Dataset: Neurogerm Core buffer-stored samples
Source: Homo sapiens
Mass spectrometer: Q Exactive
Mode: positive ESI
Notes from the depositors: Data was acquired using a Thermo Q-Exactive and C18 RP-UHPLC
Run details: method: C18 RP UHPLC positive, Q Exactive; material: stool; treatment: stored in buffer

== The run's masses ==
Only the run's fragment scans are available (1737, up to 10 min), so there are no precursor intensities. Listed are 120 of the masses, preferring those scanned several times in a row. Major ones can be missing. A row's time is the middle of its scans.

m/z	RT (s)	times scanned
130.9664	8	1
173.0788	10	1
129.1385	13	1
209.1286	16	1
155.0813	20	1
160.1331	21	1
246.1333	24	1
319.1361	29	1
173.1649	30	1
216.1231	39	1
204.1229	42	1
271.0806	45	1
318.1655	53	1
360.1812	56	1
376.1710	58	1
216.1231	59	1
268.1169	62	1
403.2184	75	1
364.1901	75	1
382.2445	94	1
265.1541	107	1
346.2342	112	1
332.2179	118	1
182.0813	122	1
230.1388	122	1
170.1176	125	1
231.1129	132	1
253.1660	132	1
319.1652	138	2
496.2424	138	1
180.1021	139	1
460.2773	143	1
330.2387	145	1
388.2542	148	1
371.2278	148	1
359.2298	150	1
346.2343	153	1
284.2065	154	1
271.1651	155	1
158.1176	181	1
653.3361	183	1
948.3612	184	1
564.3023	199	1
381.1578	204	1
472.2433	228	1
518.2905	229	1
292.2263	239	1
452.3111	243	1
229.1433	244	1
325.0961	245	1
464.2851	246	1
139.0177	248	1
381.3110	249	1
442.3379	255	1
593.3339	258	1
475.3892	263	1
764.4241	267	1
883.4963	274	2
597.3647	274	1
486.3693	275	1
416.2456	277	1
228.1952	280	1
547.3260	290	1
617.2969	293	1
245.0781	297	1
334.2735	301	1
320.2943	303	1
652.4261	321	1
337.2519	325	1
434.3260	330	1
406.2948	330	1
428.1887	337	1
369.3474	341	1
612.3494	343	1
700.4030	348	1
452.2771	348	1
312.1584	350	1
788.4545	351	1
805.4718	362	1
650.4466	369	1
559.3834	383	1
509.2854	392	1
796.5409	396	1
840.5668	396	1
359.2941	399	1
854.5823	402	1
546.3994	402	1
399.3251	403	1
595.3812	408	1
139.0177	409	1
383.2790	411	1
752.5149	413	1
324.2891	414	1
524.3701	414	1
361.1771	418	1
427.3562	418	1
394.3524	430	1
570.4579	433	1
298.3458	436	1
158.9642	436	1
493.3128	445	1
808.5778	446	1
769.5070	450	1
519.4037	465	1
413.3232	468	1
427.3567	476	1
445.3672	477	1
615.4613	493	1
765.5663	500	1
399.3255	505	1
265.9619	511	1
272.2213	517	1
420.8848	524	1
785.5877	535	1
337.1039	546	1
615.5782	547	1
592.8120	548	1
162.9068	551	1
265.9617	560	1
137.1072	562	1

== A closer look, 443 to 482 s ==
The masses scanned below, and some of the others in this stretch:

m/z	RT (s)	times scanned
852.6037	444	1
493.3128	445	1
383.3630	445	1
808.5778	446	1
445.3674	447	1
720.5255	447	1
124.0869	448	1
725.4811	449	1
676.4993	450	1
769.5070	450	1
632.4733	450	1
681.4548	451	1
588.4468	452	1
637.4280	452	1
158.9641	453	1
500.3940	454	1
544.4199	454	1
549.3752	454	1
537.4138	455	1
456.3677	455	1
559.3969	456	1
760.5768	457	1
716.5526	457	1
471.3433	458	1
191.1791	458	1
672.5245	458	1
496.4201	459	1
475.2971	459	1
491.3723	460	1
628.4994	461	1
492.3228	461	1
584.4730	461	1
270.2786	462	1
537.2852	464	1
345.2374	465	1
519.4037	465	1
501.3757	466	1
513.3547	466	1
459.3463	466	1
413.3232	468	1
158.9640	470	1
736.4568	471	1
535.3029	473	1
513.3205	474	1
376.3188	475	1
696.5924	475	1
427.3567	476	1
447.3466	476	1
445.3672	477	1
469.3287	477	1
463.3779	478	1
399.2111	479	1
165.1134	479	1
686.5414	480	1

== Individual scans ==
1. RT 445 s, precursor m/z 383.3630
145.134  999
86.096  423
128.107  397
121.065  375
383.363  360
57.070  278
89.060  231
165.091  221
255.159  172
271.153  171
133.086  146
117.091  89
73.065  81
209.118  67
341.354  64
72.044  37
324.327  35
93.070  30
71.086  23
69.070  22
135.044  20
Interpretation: Likely formula C23H46N2O2 ([M+H]+, ion C23H47N2O2+).
Candidates for C23H46N2O2 [M+H]+, with the chance of each: CCCCCCCCCCCCCCCC(=O)NCCCCCNC(C)=O (in silico) (0.12); not listed (0.88)
Peaks: 57.070: C4H9+; 73.065: C4H9O+; 86.096: C5H12N+; 117.091: C6H13O2+; 121.065: C8H9O+; 128.107: C7H14NO+; 145.134: C7H17N2O+; 165.091: C10H13O2+; 383.363: precursor

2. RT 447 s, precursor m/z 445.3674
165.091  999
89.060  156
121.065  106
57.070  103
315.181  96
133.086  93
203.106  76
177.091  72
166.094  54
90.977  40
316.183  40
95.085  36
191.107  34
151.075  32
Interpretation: Ion formula C29H49O3+; adduct and structure open. Class: Prenol lipids.
Peaks: 57.070: C4H9+; 121.065: C8H9O+; 165.091: C10H13O2+; 177.091: C11H13O2+; 203.106: C13H15O2+

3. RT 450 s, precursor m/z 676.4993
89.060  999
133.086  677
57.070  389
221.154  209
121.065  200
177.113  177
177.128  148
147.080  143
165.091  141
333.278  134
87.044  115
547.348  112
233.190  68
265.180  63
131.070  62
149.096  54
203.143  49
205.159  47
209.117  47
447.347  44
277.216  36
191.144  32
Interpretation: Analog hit: Nonoxynol-9 | CCCCCCCCCc1ccc(OCCOCCOCCOCCOCCOCCOCCOCCOCCO)cc1 | [M+NH4]+ | delta +42.0470 | +C3H6. That gives C36H66O10 ([M+NH4]+). The link is tentative.
Peaks: 57.070: C4H9+; 87.044: C4H7O2+; 121.065: C8H9O+; 131.070: C6H11O3+; 147.080: C10H11O+; 149.096: C10H13O+; 165.091: C10H13O2+; 177.128: C12H17O+; 191.144: C13H19O+; 205.159: C14H21O+; 209.117: C12H17O3+; 333.278: C22H37O2+

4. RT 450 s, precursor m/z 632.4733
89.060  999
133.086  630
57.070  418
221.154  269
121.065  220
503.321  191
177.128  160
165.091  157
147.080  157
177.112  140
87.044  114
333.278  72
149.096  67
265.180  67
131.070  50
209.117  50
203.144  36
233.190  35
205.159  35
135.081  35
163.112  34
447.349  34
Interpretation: Likely formula C34H62O9 ([M+NH4]+, ion C34H66NO9+). Class: Benzene and substituted derivatives.
Peaks: 57.070: C4H9+; 87.044: C4H7O2+; 121.065: C8H9O+; 131.070: C6H11O3+; 147.080: C10H11O+; 149.096: C10H13O+; 165.091: C10H13O2+; 177.128: C12H17O+; 209.117: C12H17O3+; 221.154: C14H21O2+; 265.180: C16H25O3+; 333.278: C22H37O2+; 503.321: C26H47O9+

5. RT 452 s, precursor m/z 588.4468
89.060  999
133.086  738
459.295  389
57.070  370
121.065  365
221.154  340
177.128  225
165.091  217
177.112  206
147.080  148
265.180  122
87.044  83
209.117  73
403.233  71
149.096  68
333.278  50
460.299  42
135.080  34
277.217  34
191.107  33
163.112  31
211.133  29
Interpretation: Likely formula C32H58O8 ([M+NH4]+, ion C32H62NO8+). Class: Benzene and substituted derivatives.
Peaks: 57.070: C4H9+; 87.044: C4H7O2+; 121.065: C8H9O+; 147.080: C10H11O+; 149.096: C10H13O+; 165.091: C10H13O2+; 177.128: C12H17O+; 209.117: C12H17O3+; 221.154: C14H21O2+; 265.180: C16H25O3+; 403.233: C20H35O8+; 459.295: C24H43O8+

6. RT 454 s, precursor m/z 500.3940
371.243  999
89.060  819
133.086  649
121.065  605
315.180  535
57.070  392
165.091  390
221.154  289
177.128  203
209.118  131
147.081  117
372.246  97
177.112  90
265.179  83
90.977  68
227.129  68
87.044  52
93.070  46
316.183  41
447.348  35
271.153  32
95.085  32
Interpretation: Ion formula C28H54NO6+; adduct and structure open. Class: Benzene and substituted derivatives. Possibly formed in the source.
Peaks: 57.070: C4H9+; 87.044: C4H7O2+; 93.070: C7H9+; 121.065: C8H9O+; 147.081: C10H11O+; 165.091: C10H13O2+; 177.128: C12H17O+; 209.118: C12H17O3+; 221.154: C14H21O2+; 227.129: C12H19O4+; 265.179: C16H25O3+; 315.180: C16H27O6+; 371.243: C20H35O6+

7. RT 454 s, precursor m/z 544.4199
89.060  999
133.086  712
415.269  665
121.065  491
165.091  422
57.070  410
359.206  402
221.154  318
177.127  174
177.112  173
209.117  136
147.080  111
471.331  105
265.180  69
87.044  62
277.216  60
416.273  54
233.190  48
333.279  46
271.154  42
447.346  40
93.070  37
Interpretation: Ion formula C30H58NO7+; adduct and structure open. Class: Benzene and substituted derivatives.
Peaks: 57.070: C4H9+; 87.044: C4H7O2+; 121.065: C8H9O+; 147.080: C10H11O+; 165.091: C10H13O2+; 177.127: C12H17O+; 209.117: C12H17O3+; 221.154: C14H21O2+; 233.190: C16H25O+; 265.180: C16H25O3+; 271.154: C14H23O5+; 277.216: C18H29O2+; 359.206: C18H31O7+; 415.269: C22H39O7+; 471.331: C26H47O7+

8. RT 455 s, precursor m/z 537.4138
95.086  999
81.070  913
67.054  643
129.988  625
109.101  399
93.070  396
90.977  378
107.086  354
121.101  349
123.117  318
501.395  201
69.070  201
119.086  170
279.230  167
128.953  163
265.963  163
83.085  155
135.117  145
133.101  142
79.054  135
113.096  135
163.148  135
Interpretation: Ion formula probably C32H57O6+. Another ion of the same compound would help confirm this.
Peaks: 67.054: C5H7+; 69.070: C5H9+; 79.054: C6H7+; 81.070: C6H9+; 83.085: C6H11+; 93.070: C7H9+; 95.086: C7H11+; 107.086: C8H11+; 109.101: C8H13+; 113.096: C7H13O+; 119.086: C9H11+; 121.101: C9H13+; 123.117: C9H15+; 133.101: C10H13+; 135.117: C10H15+; 163.148: C12H19+; 501.395: C32H53O4+

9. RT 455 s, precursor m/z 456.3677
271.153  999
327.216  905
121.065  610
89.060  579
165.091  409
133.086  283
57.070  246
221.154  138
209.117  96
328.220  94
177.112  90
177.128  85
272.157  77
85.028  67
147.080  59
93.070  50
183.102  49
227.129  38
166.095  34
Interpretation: Likely formula C26H46O5 ([M+NH4]+, ion C26H50NO5+). Class: Benzene and substituted derivatives.
Peaks: 57.070: C4H9+; 85.028: C4H5O2+; 93.070: C7H9+; 121.065: C8H9O+; 147.080: C10H11O+; 165.091: C10H13O2+; 177.128: C12H17O+; 183.102: C10H15O3+; 209.117: C12H17O3+; 221.154: C14H21O2+; 271.153: C14H23O5+; 327.216: C18H31O5+

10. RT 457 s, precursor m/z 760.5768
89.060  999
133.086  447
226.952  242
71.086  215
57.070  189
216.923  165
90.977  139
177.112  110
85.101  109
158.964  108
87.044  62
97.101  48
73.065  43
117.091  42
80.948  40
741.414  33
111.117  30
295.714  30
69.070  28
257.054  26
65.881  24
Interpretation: Tentatively CCCCCCCCCCCCCCOCCOCCOCCOCCOCCOCCOCCOCCOCCOCCOCCOCCO or a related isomer (C38H78O13, [M+NH4]+). Class: Organooxygen compounds.
Peaks: 57.070: C4H9+; 71.086: C5H11+; 73.065: C4H9O+; 85.101: C6H13+; 87.044: C4H7O2+; 89.060: C4H9O2+; 97.101: C7H13+; 117.091: C6H13O2+; 133.086: C6H13O3+; 177.112: C8H17O4+

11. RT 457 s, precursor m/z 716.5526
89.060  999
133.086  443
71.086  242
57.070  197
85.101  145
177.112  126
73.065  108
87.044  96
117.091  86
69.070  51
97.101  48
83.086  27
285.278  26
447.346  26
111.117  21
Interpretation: Tentatively CCCCCCCCCCCCCCOCCOCCOCCOCCOCCOCCOCCOCCOCCOCCOCCO or a related isomer (C36H74O12, [M+NH4]+). Class: Organooxygen compounds.
Peaks: 57.070: C4H9+; 69.070: C5H9+; 71.086: C5H11+; 73.065: C4H9O+; 85.101: C6H13+; 87.044: C4H7O2+; 89.060: C4H9O2+; 97.101: C7H13+; 117.091: C6H13O2+; 133.086: C6H13O3+; 177.112: C8H17O4+

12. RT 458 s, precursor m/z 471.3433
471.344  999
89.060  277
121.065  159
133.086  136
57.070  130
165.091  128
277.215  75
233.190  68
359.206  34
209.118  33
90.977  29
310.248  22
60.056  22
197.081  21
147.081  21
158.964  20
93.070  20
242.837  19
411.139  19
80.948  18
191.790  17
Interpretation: Low-mass fragments fit 121.065 C8H9O+, 93.070 C7H9+, 89.060 C4H9O2+, 57.070 C4H9+. Possible markers: 89.060 (polyethylene glycol unit). Tentative formulas, best first: C25H47N2O6+ 0.17.

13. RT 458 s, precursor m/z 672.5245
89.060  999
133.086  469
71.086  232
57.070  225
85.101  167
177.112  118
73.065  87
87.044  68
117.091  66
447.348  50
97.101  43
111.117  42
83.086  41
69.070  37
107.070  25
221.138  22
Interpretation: Tentatively CCCCCCCCCCCCCCOCCOCCOCCOCCOCCOCCOCCOCCOCCOCCO or a related isomer (C34H70O11, [M+NH4]+). Class: Organooxygen compounds.
Peaks: 57.070: C4H9+; 71.086: C5H11+; 73.065: C4H9O+; 83.086: C6H11+; 85.101: C6H13+; 87.044: C4H7O2+; 89.060: C4H9O2+; 97.101: C7H13+; 111.117: C8H15+; 117.091: C6H13O2+; 133.086: C6H13O3+; 177.112: C8H17O4+

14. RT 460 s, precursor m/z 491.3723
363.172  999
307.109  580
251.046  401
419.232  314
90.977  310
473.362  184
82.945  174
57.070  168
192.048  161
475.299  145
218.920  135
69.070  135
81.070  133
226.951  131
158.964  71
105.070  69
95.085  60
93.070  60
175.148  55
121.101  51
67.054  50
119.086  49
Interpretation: Precursor loses H2O to 473.362. Low-mass fragments fit 121.101 C9H13+, 105.070 C8H9+, 95.085 C7H11+, 93.070 C7H9+, 81.070 C6H9+, 69.070 C5H9+, 67.054 C5H7+, 57.070 C4H9+.

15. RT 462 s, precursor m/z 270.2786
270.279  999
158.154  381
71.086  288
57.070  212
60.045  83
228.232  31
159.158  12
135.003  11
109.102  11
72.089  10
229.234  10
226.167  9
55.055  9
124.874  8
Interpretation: Likely formula C17H35NO ([M+H]+, ion C17H36NO+).
Candidates for C17H35NO [M+H]+, with the chance of each: N,N-bis(2-ethylhexyl)formamide, CCCCC(CC)CN(C=O)CC(CC)CCCC (0.28); N,N-dioctylformamide, CCCCCCCCN(C=O)CCCCCCCC (0.06); N-octylnonanamide, CCCCCCCCNC(=O)CCCCCCCC (0.04); not listed (0.62)
Peaks: 57.070: C4H9+; 60.045: C2H6NO+; 71.086: C5H11+; 158.154: C9H20NO+; 228.232: C14H30NO+; 270.279: precursor

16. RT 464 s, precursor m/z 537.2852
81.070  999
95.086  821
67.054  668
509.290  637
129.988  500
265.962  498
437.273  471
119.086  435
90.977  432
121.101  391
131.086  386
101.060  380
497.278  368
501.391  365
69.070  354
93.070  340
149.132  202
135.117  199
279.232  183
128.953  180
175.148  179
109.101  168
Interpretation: Precursor loses CO to 509.290. Low-mass fragments fit 149.132 C11H17+, 135.117 C10H15+, 131.086 C10H11+, 121.101 C9H13+, 119.086 C9H11+, 109.101 C8H13+, 101.060 C5H9O2+, 95.086 C7H11+, 93.070 C7H9+, 81.070 C6H9+, 69.070 C5H9+, 67.054 C5H7+.

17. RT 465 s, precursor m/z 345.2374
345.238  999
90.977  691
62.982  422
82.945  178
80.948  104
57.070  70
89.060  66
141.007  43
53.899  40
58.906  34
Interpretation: Low-mass fragments fit 89.060 C4H9O2+, 57.070 C4H9+.

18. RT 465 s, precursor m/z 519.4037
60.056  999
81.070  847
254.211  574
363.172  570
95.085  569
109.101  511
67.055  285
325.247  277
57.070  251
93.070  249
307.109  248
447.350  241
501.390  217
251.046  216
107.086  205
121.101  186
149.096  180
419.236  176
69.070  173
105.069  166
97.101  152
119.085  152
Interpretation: Ion formula probably C32H55O5+.
Peaks: 57.070: C4H9+; 67.055: C5H7+; 69.070: C5H9+; 81.070: C6H9+; 93.070: C7H9+; 95.085: C7H11+; 97.101: C7H13+; 105.069: C8H9+; 107.086: C8H11+; 109.101: C8H13+; 119.085: C9H11+; 121.101: C9H13+; 149.096: C10H13O+

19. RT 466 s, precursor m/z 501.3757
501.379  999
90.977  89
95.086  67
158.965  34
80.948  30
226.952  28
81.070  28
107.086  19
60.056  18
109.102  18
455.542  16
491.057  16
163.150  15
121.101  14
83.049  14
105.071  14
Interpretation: Ion formula probably C31H50NO4+. The selected precursor is its M+1 isotope peak.

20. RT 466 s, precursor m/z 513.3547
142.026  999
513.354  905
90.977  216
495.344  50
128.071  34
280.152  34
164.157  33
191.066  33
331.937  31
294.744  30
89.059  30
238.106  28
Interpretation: [M+Na]+ of C30H50O5; best candidate, uncertain: Cycloastragenol, CC(C)(O)C1CCC(C)(C2C(O)CC3(C)C4CC(O)C5C(C)(C)C(O)CCC56CC46CCC23C)O1.
Candidates for C30H50O5 [M+Na]+, with the chance of each: Cycloastragenol, CC(C)(O)C1CCC(C)(C2C(O)CC3(C)C4CC(O)C5C(C)(C)C(O)CCC56CC46CCC23C)O1 (0.53); not listed (0.47)
Peaks: 142.026: C6H6O4+•; 495.344: C30H48NaO4+; 513.354: precursor

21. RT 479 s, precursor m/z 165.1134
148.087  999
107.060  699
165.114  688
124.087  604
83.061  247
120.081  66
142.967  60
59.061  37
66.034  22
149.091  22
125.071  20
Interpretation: Ion formula C8H13N4+; adduct and structure open.
Peaks: 83.061: C4H7N2+; 107.060: C6H7N2+; 124.087: C6H10N3+; 148.087: C8H10N3+; 165.114: precursor

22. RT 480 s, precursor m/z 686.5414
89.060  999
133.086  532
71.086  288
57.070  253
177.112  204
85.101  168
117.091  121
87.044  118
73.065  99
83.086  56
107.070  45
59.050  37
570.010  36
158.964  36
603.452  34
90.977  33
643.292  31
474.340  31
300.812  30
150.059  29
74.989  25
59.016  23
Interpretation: Tentatively CCCCCCCCCCCCCCCOCCOCCOCCOCCOCCOCCOCCOCCOCCOCCO or a related isomer (C35H72O11, [M+NH4]+). Class: Organooxygen compounds.
Candidates for C35H72O11 [M+NH4]+, with the chance of each: CCCCCCCCCCCCCCCOCCOCCOCCOCCOCCOCCOCCOCCOCCOCCO (0.40); not listed (0.60)
Peaks: 57.070: C4H9+; 71.086: C5H11+; 73.065: C4H9O+; 83.086: C6H11+; 85.101: C6H13+; 87.044: C4H7O2+; 89.060: C4H9O2+; 107.070: C4H11O3+; 117.091: C6H13O2+; 133.086: C6H13O3+; 177.112: C8H17O4+

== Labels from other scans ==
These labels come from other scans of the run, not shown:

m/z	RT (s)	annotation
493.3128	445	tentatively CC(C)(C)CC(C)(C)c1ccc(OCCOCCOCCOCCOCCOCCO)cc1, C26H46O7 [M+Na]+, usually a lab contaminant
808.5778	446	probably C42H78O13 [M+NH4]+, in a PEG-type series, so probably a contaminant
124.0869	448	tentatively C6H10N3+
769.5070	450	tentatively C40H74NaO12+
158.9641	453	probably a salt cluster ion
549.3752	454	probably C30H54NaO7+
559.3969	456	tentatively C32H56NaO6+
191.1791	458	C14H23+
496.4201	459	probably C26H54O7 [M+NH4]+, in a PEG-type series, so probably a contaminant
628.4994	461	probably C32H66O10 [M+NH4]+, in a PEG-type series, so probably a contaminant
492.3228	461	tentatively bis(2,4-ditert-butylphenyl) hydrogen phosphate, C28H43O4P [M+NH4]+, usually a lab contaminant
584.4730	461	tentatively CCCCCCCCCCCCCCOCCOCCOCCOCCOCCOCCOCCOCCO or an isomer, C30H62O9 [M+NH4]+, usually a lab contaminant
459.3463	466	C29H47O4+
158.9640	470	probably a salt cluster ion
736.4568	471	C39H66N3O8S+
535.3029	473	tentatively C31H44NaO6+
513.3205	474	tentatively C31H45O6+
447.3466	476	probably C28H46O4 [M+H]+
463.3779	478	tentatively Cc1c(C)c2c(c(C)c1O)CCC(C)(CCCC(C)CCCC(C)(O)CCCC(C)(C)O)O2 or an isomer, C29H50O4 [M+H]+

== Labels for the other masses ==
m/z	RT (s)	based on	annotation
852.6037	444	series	likely an ethoxylated polymer, in a series with steps of C2H4O
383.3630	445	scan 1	probably C23H46N2O2 [M+H]+
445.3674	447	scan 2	C29H49O3+
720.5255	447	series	likely an ethoxylated polymer, in a series with steps of C2H4O
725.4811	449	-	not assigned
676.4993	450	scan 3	probably C36H66O10 [M+NH4]+, in a PEG-type series, so probably a contaminant
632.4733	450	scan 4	probably C34H62O9 [M+NH4]+, in a PEG-type series, so probably a contaminant
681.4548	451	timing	probably [M+Na]+ of the molecule that gives 676.4993 (C36H66O10), in a PEG-type series, so probably a contaminant
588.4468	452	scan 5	probably C32H58O8 [M+NH4]+, in a PEG-type series, so probably a contaminant
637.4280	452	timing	probably [M+Na]+ of the molecule that gives 632.4733 (C34H62O9), in a PEG-type series, so probably a contaminant
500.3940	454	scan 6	C28H54NO6+, in a PEG-type series, so probably a contaminant
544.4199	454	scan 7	C30H58NO7+, in a PEG-type series, so probably a contaminant
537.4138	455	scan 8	tentatively C32H57O6+
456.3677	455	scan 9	probably C26H46O5 [M+NH4]+, in a PEG-type series, so probably a contaminant
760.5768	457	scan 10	tentatively CCCCCCCCCCCCCCOCCOCCOCCOCCOCCOCCOCCOCCOCCOCCOCCOCCO or an isomer, C38H78O13 [M+NH4]+, usually a lab contaminant
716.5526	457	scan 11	tentatively CCCCCCCCCCCCCCOCCOCCOCCOCCOCCOCCOCCOCCOCCOCCOCCO or an isomer, C36H74O12 [M+NH4]+, usually a lab contaminant
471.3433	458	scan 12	not assigned
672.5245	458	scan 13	tentatively CCCCCCCCCCCCCCOCCOCCOCCOCCOCCOCCOCCOCCOCCOCCO or an isomer, C34H70O11 [M+NH4]+, usually a lab contaminant
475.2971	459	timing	probably [M+H]+ of the molecule that gives 492.3228 (C28H43O4P), usually a lab contaminant
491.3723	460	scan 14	not assigned
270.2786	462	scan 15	probably C17H35NO [M+H]+
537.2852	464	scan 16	not assigned
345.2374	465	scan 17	not assigned
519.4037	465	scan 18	tentatively C32H55O5+
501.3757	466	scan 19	perhaps an isotope peak of C31H50NO4+
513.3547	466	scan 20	tentatively Cycloastragenol, C30H50O5 [M+Na]+
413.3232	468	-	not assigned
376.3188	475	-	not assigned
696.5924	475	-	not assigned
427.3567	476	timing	probably [M+H-2H2O]+ of the molecule that gives 463.3779 (C29H50O4)
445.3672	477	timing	probably [M+H-H2O]+ of the molecule that gives 463.3779 (C29H50O4)
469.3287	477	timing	probably [M+Na]+ of the molecule that gives 447.3466 (C28H46O4)
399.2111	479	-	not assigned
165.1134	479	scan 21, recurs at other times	C8H13N4+ (perhaps background, or a peak's tail)
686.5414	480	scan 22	tentatively CCCCCCCCCCCCCCCOCCOCCOCCOCCOCCOCCOCCOCCOCCOCCO or an isomer, C35H72O11 [M+NH4]+, usually a lab contaminant

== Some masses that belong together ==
- At 450 s, 2 masses probably come from one molecule, C36H66O10, in a PEG-type series, so probably a contaminant: 676.4993 [M+NH4]+ and 681.4548 [M+Na]+.
- At 450 s, 2 masses probably come from one molecule, C34H62O9, in a PEG-type series, so probably a contaminant: 632.4733 [M+NH4]+ and 637.4280 [M+Na]+.
- At 461 s, 2 masses probably come from one molecule, tentatively bis(2,4-ditert-butylphenyl) hydrogen phosphate (C28H43O4P), usually a lab contaminant: 492.3228 [M+NH4]+ and 475.2971 [M+H]+.
- At 476 s, 2 masses probably come from one molecule, C28H46O4: 447.3466 [M+H]+ and 469.3287 [M+Na]+.
- At 478 s, 3 masses probably come from one molecule, tentatively Cc1c(C)c2c(c(C)c1O)CCC(C)(CCCC(C)CCCC(C)(O)CCCC(C)(C)O)O2 or an isomer (C29H50O4): 463.3779 [M+H]+, 445.3672 [M+H-H2O]+ and 427.3567 [M+H-2H2O]+.